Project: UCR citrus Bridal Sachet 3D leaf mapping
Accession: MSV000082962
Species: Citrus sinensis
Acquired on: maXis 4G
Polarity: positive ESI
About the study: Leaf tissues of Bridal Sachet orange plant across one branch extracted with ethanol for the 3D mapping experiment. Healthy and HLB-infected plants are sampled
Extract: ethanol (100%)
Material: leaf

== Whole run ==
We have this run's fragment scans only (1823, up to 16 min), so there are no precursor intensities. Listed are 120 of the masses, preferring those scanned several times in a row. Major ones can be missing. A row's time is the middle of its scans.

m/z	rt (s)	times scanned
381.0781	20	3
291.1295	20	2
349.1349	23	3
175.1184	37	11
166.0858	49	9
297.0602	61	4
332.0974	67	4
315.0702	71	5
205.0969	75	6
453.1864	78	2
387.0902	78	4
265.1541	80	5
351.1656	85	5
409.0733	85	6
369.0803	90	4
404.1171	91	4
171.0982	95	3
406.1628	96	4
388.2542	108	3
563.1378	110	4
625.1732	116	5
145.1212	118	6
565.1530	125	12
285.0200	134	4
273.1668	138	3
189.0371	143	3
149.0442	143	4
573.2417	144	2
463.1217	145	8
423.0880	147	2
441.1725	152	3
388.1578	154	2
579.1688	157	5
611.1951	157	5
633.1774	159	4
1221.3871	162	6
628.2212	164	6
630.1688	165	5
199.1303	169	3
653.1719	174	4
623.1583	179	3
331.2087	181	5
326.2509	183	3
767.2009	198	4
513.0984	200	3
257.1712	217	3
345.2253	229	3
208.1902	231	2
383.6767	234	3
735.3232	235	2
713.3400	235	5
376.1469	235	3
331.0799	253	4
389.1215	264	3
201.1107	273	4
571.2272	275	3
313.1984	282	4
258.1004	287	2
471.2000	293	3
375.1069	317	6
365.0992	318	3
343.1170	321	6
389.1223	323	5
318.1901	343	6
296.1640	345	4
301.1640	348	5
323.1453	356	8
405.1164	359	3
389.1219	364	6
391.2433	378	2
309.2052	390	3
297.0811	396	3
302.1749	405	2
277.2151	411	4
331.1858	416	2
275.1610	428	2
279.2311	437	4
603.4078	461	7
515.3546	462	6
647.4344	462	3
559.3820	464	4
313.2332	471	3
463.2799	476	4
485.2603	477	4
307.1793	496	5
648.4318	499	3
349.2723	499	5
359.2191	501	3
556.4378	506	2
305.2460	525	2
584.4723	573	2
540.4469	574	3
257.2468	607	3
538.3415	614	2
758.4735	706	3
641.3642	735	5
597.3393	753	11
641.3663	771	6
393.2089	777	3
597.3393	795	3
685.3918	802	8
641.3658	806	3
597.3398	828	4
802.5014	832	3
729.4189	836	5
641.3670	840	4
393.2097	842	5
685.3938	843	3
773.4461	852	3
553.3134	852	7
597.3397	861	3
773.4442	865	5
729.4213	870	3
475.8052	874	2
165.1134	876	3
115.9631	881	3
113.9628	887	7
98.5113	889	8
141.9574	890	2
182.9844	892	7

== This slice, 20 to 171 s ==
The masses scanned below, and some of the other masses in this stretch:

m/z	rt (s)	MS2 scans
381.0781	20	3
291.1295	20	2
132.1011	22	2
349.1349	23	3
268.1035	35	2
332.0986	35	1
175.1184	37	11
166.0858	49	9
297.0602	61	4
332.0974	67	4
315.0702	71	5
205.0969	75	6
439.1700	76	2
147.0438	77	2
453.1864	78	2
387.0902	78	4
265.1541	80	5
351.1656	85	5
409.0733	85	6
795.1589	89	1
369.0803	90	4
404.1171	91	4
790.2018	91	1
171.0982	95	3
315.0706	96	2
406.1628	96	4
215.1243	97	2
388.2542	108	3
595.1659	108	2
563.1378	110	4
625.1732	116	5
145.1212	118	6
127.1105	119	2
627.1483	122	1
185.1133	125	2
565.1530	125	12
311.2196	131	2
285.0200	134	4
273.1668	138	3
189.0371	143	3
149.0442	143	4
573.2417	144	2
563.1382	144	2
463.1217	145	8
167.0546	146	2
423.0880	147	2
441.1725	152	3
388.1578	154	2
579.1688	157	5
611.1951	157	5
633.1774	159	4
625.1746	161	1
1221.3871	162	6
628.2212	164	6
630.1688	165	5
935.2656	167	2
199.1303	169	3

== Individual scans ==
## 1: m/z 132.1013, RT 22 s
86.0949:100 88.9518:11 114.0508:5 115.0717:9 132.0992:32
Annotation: Ion C6H14NO2+, likely [M+H]+ of C6H13NO2; structure open. Likely class: Carboxylic acids and derivatives.
Peaks:
86.0949: C5H12N+ (CH2O2 lost)

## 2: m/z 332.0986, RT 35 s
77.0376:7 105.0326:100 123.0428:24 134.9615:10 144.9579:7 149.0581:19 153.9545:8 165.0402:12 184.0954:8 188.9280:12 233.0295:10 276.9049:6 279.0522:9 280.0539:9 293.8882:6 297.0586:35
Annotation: Ion C13H18NO9+, likely [M+NH4]+ of C13H14O9; structure open.
Peaks:
77.0376: C6H5+
105.0326: C7H5O+
123.0428: C7H7O2+
149.0581: C9H9O2+
165.0402: C5H9O6+
184.0954: C9H14NO3+
233.0295: C8H9O8+ (C5H9NO lost)
297.0586: C13H13O8+ (H2O + NH3 lost)
Possible structures for C13H14O9 [M+NH4]+ (probability):
2-benzoyloxy-3,4,5-trihydroxyhexanedioic acid, O=C(OC(C(=O)O)C(O)C(O)C(O)C(=O)O)c1ccccc1: 0.50
O=C(OC(C(O)C(=O)O)C(O)C(O)C(=O)O)c1ccccc1 (in silico): 0.04
other: 0.46

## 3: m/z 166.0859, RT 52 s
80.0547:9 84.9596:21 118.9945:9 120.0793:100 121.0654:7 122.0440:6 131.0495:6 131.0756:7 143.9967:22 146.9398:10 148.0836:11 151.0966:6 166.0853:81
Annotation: C9H11NO2, seen as [M+H]+; assigned to Phenylalanine, NC(Cc1ccccc1)C(=O)O.
Peaks:
120.0793: C8H10N+ phenylalanine immonium
121.0654: C8H9O+ (CH3NO lost)
131.0495: C9H7O+ (H2O + NH3 lost)
166.0853: precursor
Possible structures for C9H11NO2 [M+H]+ (probability):
Phenylalanine, NC(Cc1ccccc1)C(=O)O: 0.93
other: 0.07

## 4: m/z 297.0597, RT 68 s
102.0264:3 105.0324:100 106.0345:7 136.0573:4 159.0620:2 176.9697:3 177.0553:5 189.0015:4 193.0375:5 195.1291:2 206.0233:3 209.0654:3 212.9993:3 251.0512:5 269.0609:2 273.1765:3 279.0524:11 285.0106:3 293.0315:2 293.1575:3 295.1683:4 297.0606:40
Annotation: Ion formula C13H13O8+; adduct and structure open. Another ion of the same compound would help confirm this.
Peaks:
105.0324: C7H5O+
177.0553: C10H9O3+
189.0015: C6H5O7+
297.0606: precursor

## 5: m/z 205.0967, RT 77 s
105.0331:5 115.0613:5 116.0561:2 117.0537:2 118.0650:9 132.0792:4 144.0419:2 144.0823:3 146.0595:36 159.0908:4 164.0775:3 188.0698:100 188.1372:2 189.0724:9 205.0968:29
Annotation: Neutral formula C11H12N2O2 ([M+H]+); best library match Tryptophan, SMILES NC(Cc1c[nH]c2ccccc12)C(=O)O. The isomer O=C(O)CNCc1c[nH]c2ccccc12 fits about as well.
Peaks:
118.0650: C8H8N+ (C3H5NO2 lost)
132.0792: C9H10N+ (C2H3NO2 lost)
146.0595: C9H8NO+ (C2H5NO lost)
159.0908: C10H11N2+ (CH2O2 lost)
188.0698: C11H10NO2+ (NH3 lost)
205.0968: precursor

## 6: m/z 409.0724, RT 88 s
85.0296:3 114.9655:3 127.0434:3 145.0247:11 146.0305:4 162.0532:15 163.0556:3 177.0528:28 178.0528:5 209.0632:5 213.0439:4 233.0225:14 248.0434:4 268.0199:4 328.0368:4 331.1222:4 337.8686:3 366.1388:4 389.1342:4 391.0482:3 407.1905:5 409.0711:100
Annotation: Likely O-Feruloylgalactaric acid, COc1cc(C=CC(=O)OC(C(=O)O)C(O)C(O)C(O)C(=O)O)ccc1O (C16H18O11, [M+Na]+). Likely class: Organooxygen compounds. This scan alone may not settle the call.
Peaks:
85.0296: C4H5O2+
145.0247: C7H6NaO2+
209.0632: C7H13O7+
409.0711: precursor
Possible structures for C16H18O11 [M+Na]+ (probability):
O-Feruloylgalactaric acid, COc1cc(C=CC(=O)OC(C(=O)O)C(O)C(O)C(O)C(=O)O)ccc1O: 0.80
other: 0.20

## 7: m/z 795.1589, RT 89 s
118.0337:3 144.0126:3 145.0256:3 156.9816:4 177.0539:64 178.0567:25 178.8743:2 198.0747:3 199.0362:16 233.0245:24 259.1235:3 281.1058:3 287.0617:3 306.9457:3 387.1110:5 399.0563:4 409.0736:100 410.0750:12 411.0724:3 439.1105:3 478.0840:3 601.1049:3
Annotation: Appears at about the same time as scan 6, and the two masses fit one molecule, C16H18O11, as [M+Na]+ there and [2M+Na]+ here. So this ion is probably C32H36NaO22+.
Peaks:
177.0539: C10H9O3+
199.0362: C10H8NaO3+

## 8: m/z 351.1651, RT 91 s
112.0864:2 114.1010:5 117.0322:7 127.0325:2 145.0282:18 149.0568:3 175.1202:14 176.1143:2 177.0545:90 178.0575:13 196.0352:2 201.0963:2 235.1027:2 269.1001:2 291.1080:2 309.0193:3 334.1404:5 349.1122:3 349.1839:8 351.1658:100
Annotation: Ion C16H23N4O5+, likely [M+H]+ of C16H22N4O5; structure open.
Peaks:
114.1010: C5H12N3+
117.0322: C8H5O+
145.0282: C9H5O2+
177.0545: C10H9O3+
334.1404: C16H20N3O5+ (NH3 lost)
351.1658: precursor
Possible structures for C16H22N4O5 [M+H]+ (probability):
COc1cc(C=CC(=O)NC(CCCNC(=N)N)C(=O)O)ccc1O (in silico): 0.20
COc1ccc(C=CC(=O)NC(CCCN=C(N)N)C(=O)O)cc1O: 0.06
other: 0.74

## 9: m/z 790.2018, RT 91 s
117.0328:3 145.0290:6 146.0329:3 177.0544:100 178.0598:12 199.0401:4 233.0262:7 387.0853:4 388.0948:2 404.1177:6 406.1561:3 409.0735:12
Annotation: Ion C32H40NO22+, likely [2M+NH4]+ of C16H18O11; structure open. Another ion of the same compound would help confirm this.
Peaks:
145.0290: C9H5O2+
177.0544: C10H9O3+
233.0262: C8H9O8+
404.1177: C16H22NO11+
409.0735: C18H17O11+

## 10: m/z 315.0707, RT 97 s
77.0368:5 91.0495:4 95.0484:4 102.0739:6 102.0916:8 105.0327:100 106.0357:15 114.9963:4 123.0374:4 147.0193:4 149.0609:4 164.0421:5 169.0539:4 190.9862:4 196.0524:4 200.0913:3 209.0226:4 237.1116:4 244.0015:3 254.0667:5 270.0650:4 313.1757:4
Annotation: Ion formula C13H15O9+; adduct and structure open. Another ion of the same compound would help confirm this.
Peaks:
77.0368: C6H5+
105.0327: C7H5O+

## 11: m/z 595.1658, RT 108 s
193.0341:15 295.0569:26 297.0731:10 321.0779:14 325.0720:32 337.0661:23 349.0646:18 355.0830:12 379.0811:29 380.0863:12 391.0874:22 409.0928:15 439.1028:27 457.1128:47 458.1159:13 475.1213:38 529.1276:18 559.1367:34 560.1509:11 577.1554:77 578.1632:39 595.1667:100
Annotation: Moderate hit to Vicenin 2, O=c1cc(-c2ccc(O)cc2)oc2c(C3OC(CO)C(O)C(O)C3O)c(O)c(C3OC(CO)C(O)C(O)C3O)c(O)c12; C27H30O15 as [M+H]+. The formula is firmer than the structure.
Peaks:
295.0569: C17H11O5+
321.0779: C12H17O10+
325.0720: C18H13O6+
409.0928: C15H21O13+
439.1028: C16H23O14+
475.1213: C23H23O11+
577.1554: C27H29O14+ (H2O lost)
595.1667: precursor

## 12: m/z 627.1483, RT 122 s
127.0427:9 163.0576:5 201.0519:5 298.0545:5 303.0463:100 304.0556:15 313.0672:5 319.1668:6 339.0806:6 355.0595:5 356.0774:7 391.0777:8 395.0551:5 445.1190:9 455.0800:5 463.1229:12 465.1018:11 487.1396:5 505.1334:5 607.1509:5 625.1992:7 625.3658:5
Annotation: Ion C27H31O17+, likely [M+H]+ of C27H30O17; structure open. This scan alone may not settle the call.
Peaks:
303.0463: C15H11O7+
313.0672: C17H13O6+
319.1668: C22H23O2+
445.1190: C15H25O15+
455.0800: C19H19O13+
463.1229: C22H23O11+
465.1018: C21H21O12+
487.1396: C21H27O13+

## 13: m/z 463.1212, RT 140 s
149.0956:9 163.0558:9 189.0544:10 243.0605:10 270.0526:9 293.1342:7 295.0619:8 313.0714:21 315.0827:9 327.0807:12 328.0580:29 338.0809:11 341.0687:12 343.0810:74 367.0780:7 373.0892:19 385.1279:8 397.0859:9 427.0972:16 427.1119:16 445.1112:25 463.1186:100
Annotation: Ion formula C22H23O11+; adduct and structure open.
Peaks:
149.0956: C10H13O+
189.0544: C11H9O3+
295.0619: C17H11O5+
313.0714: C17H13O6+
315.0827: C17H15O6+
343.0810: C18H15O7+
367.0780: C20H15O7+
373.0892: C19H17O8+ (C3H6O3 lost)
385.1279: C21H21O7+ (CH2O4 lost)
427.0972: C22H19O9+ (2 H2O lost)
445.1112: C22H21O10+ (H2O lost)
463.1186: precursor

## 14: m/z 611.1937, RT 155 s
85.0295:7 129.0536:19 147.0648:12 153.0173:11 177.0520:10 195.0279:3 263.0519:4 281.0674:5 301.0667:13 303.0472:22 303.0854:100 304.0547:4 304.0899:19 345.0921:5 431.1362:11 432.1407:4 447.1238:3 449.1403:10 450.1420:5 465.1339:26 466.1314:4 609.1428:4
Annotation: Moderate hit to Hesperidin, COc1ccc(C2CC(=O)c3c(O)cc(OC4OC(COC5OC(C)C(O)C(O)C5O)C(O)C(O)C4O)cc3O2)cc1O; C28H34O15 as [M+H]+. The formula is firmer than the structure. Ambiguous: Neohesperidin (COc1ccc(C2CC(=O)c3c(O)cc(OC4OC(CO)C(O)C(O)C4OC4OC(C)C(O)C(O)C4O)cc3O2)cc1O) fits too.
Peaks:
85.0295: C4H5O2+
129.0536: C6H9O3+
147.0648: C6H11O4+
153.0173: C7H5O4+
195.0279: C9H7O5+
263.0519: C13H11O6+
303.0854: C16H15O6+
447.1238: C22H23O10+
449.1403: C22H25O10+
465.1339: C22H25O11+

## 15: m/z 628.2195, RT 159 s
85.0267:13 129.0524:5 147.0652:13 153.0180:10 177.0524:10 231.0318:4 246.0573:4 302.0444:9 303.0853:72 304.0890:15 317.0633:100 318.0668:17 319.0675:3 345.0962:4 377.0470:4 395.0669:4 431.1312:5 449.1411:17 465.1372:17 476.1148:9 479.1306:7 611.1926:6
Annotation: [M+NH4]+ of C28H34O15: Hesperidin, COc1ccc(C2CC(=O)c3c(O)cc(OC4OC(COC5OC(C)C(O)C(O)C5O)C(O)C(O)C4O)cc3O2)cc1O, or an isomer much like it.
Peaks:
85.0267: C4H5O2+
147.0652: C6H11O4+
153.0180: C7H5O4+
177.0524: C10H9O3+
303.0853: C16H15O6+
317.0633: C16H13O7+
345.0962: C18H17O7+
377.0470: C17H13O10+
431.1312: C22H23O9+
449.1411: C22H25O10+
465.1372: C22H25O11+
479.1306: C26H23O9+
611.1926: C28H35O15+ (NH3 lost)
Possible structures for C28H34O15 [M+NH4]+ (probability):
Hesperidin, COc1ccc(C2CC(=O)c3c(O)cc(OC4OC(COC5OC(C)C(O)C(O)C5O)C(O)C(O)C4O)cc3O2)cc1O: 0.19
Neohesperidin, COc1ccc(C2CC(=O)c3c(O)cc(OC4OC(CO)C(O)C(O)C4OC4OC(C)C(O)C(O)C4O)cc3O2)cc1O: 0.04
other: 0.77

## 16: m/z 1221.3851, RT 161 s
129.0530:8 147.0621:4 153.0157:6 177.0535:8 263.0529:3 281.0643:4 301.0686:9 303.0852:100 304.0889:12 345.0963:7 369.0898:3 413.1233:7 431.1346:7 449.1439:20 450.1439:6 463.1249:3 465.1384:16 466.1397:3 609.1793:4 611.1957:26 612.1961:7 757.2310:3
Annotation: Comes out with scan 15, and together they fit one molecule, C28H34O15, as [M+NH4]+ there and [2M+H]+ here. The ion is then C56H69O30+.
Peaks:
129.0530: C6H9O3+
177.0535: C10H9O3+
281.0643: C13H13O7+
301.0686: C16H13O6+
303.0852: C16H15O6+
345.0963: C18H17O7+
413.1233: C22H21O8+
449.1439: C22H25O10+
465.1384: C22H25O11+

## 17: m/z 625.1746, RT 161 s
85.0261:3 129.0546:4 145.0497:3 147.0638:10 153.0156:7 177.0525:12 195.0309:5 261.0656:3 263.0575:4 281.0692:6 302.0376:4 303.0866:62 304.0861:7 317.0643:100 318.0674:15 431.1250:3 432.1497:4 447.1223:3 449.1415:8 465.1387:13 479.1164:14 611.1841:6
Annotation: Ion formula C28H33O16+; adduct and structure open.
Peaks:
147.0638: C6H11O4+
177.0525: C10H9O3+
303.0866: C16H15O6+
317.0643: C16H13O7+
449.1415: C22H25O10+
465.1387: C22H25O11+
479.1164: C22H23O12+

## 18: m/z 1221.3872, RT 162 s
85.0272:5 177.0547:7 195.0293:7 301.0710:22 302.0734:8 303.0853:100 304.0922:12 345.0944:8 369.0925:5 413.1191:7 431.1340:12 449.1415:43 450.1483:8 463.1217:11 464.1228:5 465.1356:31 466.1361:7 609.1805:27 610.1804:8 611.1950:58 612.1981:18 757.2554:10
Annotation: Comes out with scan 15, and together they fit one molecule, C28H34O15, as [M+NH4]+ there and [2M+H]+ here. The ion is then C56H69O30+.
Peaks:
85.0272: C4H5O2+
177.0547: C10H9O3+
195.0293: C9H7O5+
301.0710: C16H13O6+
303.0853: C16H15O6+
345.0944: C18H17O7+
449.1415: C22H25O10+
463.1217: C22H23O11+

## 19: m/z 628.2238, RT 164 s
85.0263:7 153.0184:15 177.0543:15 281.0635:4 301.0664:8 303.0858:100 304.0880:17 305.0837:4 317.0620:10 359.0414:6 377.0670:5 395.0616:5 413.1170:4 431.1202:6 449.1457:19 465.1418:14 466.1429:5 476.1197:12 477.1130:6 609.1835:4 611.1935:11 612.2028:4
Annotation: [M+NH4]+ of C28H34O15: Hesperidin, COc1ccc(C2CC(=O)c3c(O)cc(OC4OC(COC5OC(C)C(O)C(O)C5O)C(O)C(O)C4O)cc3O2)cc1O, or an isomer much like it.
Peaks:
153.0184: C7H5O4+
177.0543: C10H9O3+
303.0858: C16H15O6+
305.0837: C12H17O9+
317.0620: C16H13O7+
359.0414: C10H15O14+
377.0670: C14H17O12+
395.0616: C17H15O11+
611.1935: C28H35O15+ (NH3 lost)
Possible structures for C28H34O15 [M+NH4]+ (probability):
Hesperidin, COc1ccc(C2CC(=O)c3c(O)cc(OC4OC(COC5OC(C)C(O)C(O)C5O)C(O)C(O)C4O)cc3O2)cc1O: 0.35
Neohesperidin, COc1ccc(C2CC(=O)c3c(O)cc(OC4OC(CO)C(O)C(O)C4OC4OC(C)C(O)C(O)C4O)cc3O2)cc1O: 0.11
Clematin, COc1cc(C2CC(=O)c3c(O)cc(OC4OC(COC5OC(C)C(O)C(O)C5O)C(O)C(O)C4O)cc3O2)ccc1O: 0.04
other: 0.50

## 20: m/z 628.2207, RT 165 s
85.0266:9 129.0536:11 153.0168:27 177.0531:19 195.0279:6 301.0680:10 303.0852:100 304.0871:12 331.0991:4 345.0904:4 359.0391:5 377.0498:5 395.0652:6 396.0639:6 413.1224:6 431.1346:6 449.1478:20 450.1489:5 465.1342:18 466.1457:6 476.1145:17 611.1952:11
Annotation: [M+NH4]+ of C28H34O15: Hesperidin, COc1ccc(C2CC(=O)c3c(O)cc(OC4OC(COC5OC(C)C(O)C(O)C5O)C(O)C(O)C4O)cc3O2)cc1O, or an isomer much like it.
Peaks:
85.0266: C4H5O2+
129.0536: C6H9O3+
153.0168: C7H5O4+
177.0531: C10H9O3+
195.0279: C9H7O5+
301.0680: C16H13O6+
303.0852: C16H15O6+
331.0991: C14H19O9+
345.0904: C25H13O2+
377.0498: C17H13O10+
449.1478: C15H29O15+
465.1342: C22H25O11+
466.1457: C25H24NO8+
611.1952: C28H35O15+ (NH3 lost)
Possible structures for C28H34O15 [M+NH4]+ (probability):
Hesperidin, COc1ccc(C2CC(=O)c3c(O)cc(OC4OC(COC5OC(C)C(O)C(O)C5O)C(O)C(O)C4O)cc3O2)cc1O: 0.35
Neohesperidin, COc1ccc(C2CC(=O)c3c(O)cc(OC4OC(CO)C(O)C(O)C4OC4OC(C)C(O)C(O)C4O)cc3O2)cc1O: 0.11
Clematin, COc1cc(C2CC(=O)c3c(O)cc(OC4OC(COC5OC(C)C(O)C(O)C5O)C(O)C(O)C4O)cc3O2)ccc1O: 0.04
other: 0.50

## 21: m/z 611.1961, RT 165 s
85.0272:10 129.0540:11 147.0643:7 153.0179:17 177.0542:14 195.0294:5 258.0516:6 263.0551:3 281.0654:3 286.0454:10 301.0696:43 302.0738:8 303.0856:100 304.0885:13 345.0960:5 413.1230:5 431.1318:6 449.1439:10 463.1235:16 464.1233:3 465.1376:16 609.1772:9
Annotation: Tentative: Hesperidin (C28H34O15, [M+H]+), COc1ccc(C2CC(=O)c3c(O)cc(OC4OC(COC5OC(C)C(O)C(O)C5O)C(O)C(O)C4O)cc3O2)cc1O, or a close isomer. The spectrum does not separate it from Neohesperidin (COc1ccc(C2CC(=O)c3c(O)cc(OC4OC(CO)C(O)C(O)C4OC4OC(C)C(O)C(O)C4O)cc3O2)cc1O).
Peaks:
85.0272: C4H5O2+
129.0540: C6H9O3+
153.0179: C7H5O4+
177.0542: C10H9O3+
195.0294: C9H7O5+
263.0551: C13H11O6+
281.0654: C13H13O7+
301.0696: C16H13O6+
303.0856: C16H15O6+
345.0960: C18H17O7+
413.1230: C22H21O8+
431.1318: C22H23O9+
449.1439: C22H25O10+
465.1376: C22H25O11+

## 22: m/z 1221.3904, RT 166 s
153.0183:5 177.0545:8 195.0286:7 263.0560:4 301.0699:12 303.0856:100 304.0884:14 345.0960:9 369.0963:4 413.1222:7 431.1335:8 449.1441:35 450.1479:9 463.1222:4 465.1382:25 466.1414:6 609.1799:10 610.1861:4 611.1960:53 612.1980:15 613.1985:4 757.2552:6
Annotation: Appears at about the same time as scan 15, and together they fit one molecule, C28H34O15, as [M+NH4]+ there and [2M+H]+ here. The ion is then C56H69O30+.
Peaks:
153.0183: C7H5O4+
177.0545: C10H9O3+
195.0286: C9H7O5+
301.0699: C16H13O6+
303.0856: C16H15O6+
345.0960: C18H17O7+
413.1222: C22H21O8+
431.1335: C22H23O9+
463.1222: C22H23O11+
465.1382: C22H25O11+

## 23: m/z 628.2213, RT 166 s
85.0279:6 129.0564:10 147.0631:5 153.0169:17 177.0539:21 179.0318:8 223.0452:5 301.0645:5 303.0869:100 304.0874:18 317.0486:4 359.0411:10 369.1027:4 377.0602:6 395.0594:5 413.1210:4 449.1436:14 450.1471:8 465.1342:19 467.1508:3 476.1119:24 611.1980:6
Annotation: [M+NH4]+ of C28H34O15: Hesperidin, COc1ccc(C2CC(=O)c3c(O)cc(OC4OC(COC5OC(C)C(O)C(O)C5O)C(O)C(O)C4O)cc3O2)cc1O, or an isomer much like it.
Peaks:
85.0279: C4H5O2+
147.0631: C6H11O4+
153.0169: C7H5O4+
177.0539: C10H9O3+
179.0318: C9H7O4+
223.0452: C7H11O8+
303.0869: C16H15O6+
359.0411: C10H15O14+
395.0594: C17H15O11+
449.1436: C22H25O10+
450.1471: C14H28NO15+
465.1342: C22H25O11+
611.1980: C28H35O15+ (NH3 lost)
Possible structures for C28H34O15 [M+NH4]+ (probability):
Hesperidin, COc1ccc(C2CC(=O)c3c(O)cc(OC4OC(COC5OC(C)C(O)C(O)C5O)C(O)C(O)C4O)cc3O2)cc1O: 0.35
Neohesperidin, COc1ccc(C2CC(=O)c3c(O)cc(OC4OC(CO)C(O)C(O)C4OC4OC(C)C(O)C(O)C4O)cc3O2)cc1O: 0.11
Clematin, COc1cc(C2CC(=O)c3c(O)cc(OC4OC(COC5OC(C)C(O)C(O)C5O)C(O)C(O)C4O)cc3O2)ccc1O: 0.04
other: 0.50

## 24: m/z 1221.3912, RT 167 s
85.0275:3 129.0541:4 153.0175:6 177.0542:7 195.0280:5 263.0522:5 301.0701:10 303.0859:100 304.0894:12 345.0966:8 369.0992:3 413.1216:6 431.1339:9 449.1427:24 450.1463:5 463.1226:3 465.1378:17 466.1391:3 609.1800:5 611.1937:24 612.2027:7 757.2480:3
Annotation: Appears at about the same time as scan 15, and together they fit one molecule, C28H34O15, as [M+NH4]+ there and [2M+H]+ here. So this ion is probably C56H69O30+.
Peaks:
129.0541: C6H9O3+
153.0175: C7H5O4+
177.0542: C10H9O3+
195.0280: C9H7O5+
263.0522: C13H11O6+
301.0701: C16H13O6+
303.0859: C16H15O6+
345.0966: C18H17O7+
413.1216: C22H21O8+
449.1427: C22H25O10+
465.1378: C22H25O11+

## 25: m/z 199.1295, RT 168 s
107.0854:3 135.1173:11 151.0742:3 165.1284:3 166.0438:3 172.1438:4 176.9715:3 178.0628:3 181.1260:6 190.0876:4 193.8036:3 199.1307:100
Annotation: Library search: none. Formula: undetermined.

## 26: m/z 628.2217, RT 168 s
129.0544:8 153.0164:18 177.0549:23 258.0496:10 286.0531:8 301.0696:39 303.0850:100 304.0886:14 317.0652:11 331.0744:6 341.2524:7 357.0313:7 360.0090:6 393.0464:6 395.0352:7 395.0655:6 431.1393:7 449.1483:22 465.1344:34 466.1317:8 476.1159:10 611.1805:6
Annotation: [M+NH4]+ of C28H34O15: Hesperidin, COc1ccc(C2CC(=O)c3c(O)cc(OC4OC(COC5OC(C)C(O)C(O)C5O)C(O)C(O)C4O)cc3O2)cc1O, or an isomer much like it.
Peaks:
129.0544: C6H9O3+
153.0164: C7H5O4+
177.0549: C10H9O3+
286.0531: C11H12NO8+
301.0696: C16H13O6+
303.0850: C16H15O6+
317.0652: C16H13O7+
393.0464: C17H13O11+
431.1393: C15H27O14+
449.1483: C15H29O15+
465.1344: C22H25O11+
466.1317: C21H24NO11+
Possible structures for C28H34O15 [M+NH4]+ (probability):
Hesperidin, COc1ccc(C2CC(=O)c3c(O)cc(OC4OC(COC5OC(C)C(O)C(O)C5O)C(O)C(O)C4O)cc3O2)cc1O: 0.44
Neohesperidin, COc1ccc(C2CC(=O)c3c(O)cc(OC4OC(CO)C(O)C(O)C4OC4OC(C)C(O)C(O)C4O)cc3O2)cc1O: 0.08
COc1ccc(C2CC(=O)c3c(O)cc(OC4OC(CO)C(OC5OC(C)C(O)C(O)C5O)C(O)C4O)cc3O2)cc1O: 0.04
other: 0.44

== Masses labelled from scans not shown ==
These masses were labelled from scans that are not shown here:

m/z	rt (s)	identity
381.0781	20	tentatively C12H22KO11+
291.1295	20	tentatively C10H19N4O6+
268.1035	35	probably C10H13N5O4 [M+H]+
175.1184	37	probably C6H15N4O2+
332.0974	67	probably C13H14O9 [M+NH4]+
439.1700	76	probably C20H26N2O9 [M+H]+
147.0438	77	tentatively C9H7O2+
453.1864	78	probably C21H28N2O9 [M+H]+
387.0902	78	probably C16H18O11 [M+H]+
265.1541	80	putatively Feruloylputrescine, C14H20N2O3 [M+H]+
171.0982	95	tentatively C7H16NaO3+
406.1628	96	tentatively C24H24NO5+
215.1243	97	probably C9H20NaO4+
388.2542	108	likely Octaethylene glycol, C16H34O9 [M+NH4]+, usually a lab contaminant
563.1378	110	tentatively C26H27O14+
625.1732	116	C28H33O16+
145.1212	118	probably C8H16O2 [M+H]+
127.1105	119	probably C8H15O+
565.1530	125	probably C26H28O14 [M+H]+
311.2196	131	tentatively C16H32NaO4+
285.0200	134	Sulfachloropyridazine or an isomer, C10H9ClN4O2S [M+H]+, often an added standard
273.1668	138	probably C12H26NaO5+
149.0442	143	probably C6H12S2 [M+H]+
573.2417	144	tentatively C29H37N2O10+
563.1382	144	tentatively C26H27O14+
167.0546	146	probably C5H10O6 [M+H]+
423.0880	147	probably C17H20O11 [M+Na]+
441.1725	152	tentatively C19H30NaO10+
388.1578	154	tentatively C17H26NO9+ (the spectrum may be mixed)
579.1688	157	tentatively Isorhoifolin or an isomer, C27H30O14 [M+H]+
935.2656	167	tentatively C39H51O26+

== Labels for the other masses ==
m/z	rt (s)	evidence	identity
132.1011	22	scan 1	probably C6H13NO2 [M+H]+
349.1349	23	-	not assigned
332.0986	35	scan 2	probably C13H14O9 [M+NH4]+
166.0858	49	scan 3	Phenylalanine, C9H11NO2 [M+H]+
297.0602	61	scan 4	probably C13H13O8+
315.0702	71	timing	probably [M+H]+ of the molecule that gives 332.0974 (C13H14O9)
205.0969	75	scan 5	putatively Tryptophan or an isomer, C11H12N2O2 [M+H]+
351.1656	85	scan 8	probably C16H22N4O5 [M+H]+
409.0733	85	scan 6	likely O-Feruloylgalactaric acid, C16H18O11 [M+Na]+
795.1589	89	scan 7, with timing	probably [2M+Na]+ of the molecule that gives 409.0733 (likely O-Feruloylgalactaric acid)
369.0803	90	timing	probably [M+H-H2O]+ of the molecule that gives 790.2018 (C16H18O11)
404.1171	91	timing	probably [M+NH4]+ of the molecule that gives 790.2018 (C16H18O11)
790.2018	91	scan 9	probably C16H18O11 [2M+NH4]+
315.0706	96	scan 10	probably C13H15O9+
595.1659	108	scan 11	tentatively Vicenin 2 or an isomer, C27H30O15 [M+H]+
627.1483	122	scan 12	probably C27H30O17 [M+H]+
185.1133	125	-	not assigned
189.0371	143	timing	probably [M+Na]+ of the molecule that gives 167.0546 (C5H10O6)
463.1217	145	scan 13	C22H23O11+
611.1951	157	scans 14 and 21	tentatively Hesperidin or an isomer, C28H34O15 [M+H]+
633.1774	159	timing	probably [M+Na]+ of the molecule that gives 611.1951 (tentatively Hesperidin or an isomer)
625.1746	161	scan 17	C28H33O16+
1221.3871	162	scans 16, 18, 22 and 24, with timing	probably [2M+H]+ of the molecule that gives 628.2212 (Hesperidin or an isomer)
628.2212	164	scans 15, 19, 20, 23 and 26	Hesperidin or an isomer, C28H34O15 [M+NH4]+
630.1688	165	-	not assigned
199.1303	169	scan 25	not assigned

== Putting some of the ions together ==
- At 67 s, 2 masses probably come from one molecule, C13H14O9: 332.0974 [M+NH4]+ and 315.0702 [M+H]+.
- At 85 s, 2 masses probably come from one molecule, likely O-Feruloylgalactaric acid (C16H18O11): 409.0733 [M+Na]+ and 795.1589 [2M+Na]+.
- At 91 s, 3 masses probably come from one molecule, C16H18O11: 790.2018 [2M+NH4]+, 404.1171 [M+NH4]+ and 369.0803 [M+H-H2O]+.
- At 146 s, 2 masses probably come from one molecule, C5H10O6: 167.0546 [M+H]+ and 189.0371 [M+Na]+.
- At 157 s, 2 masses probably come from one molecule, tentatively Hesperidin or an isomer (C28H34O15): 611.1951 [M+H]+ and 633.1774 [M+Na]+.
- At 164 s, 2 masses probably come from one molecule, Hesperidin or an isomer (C28H34O15): 628.2212 [M+NH4]+ and 1221.3871 [2M+H]+.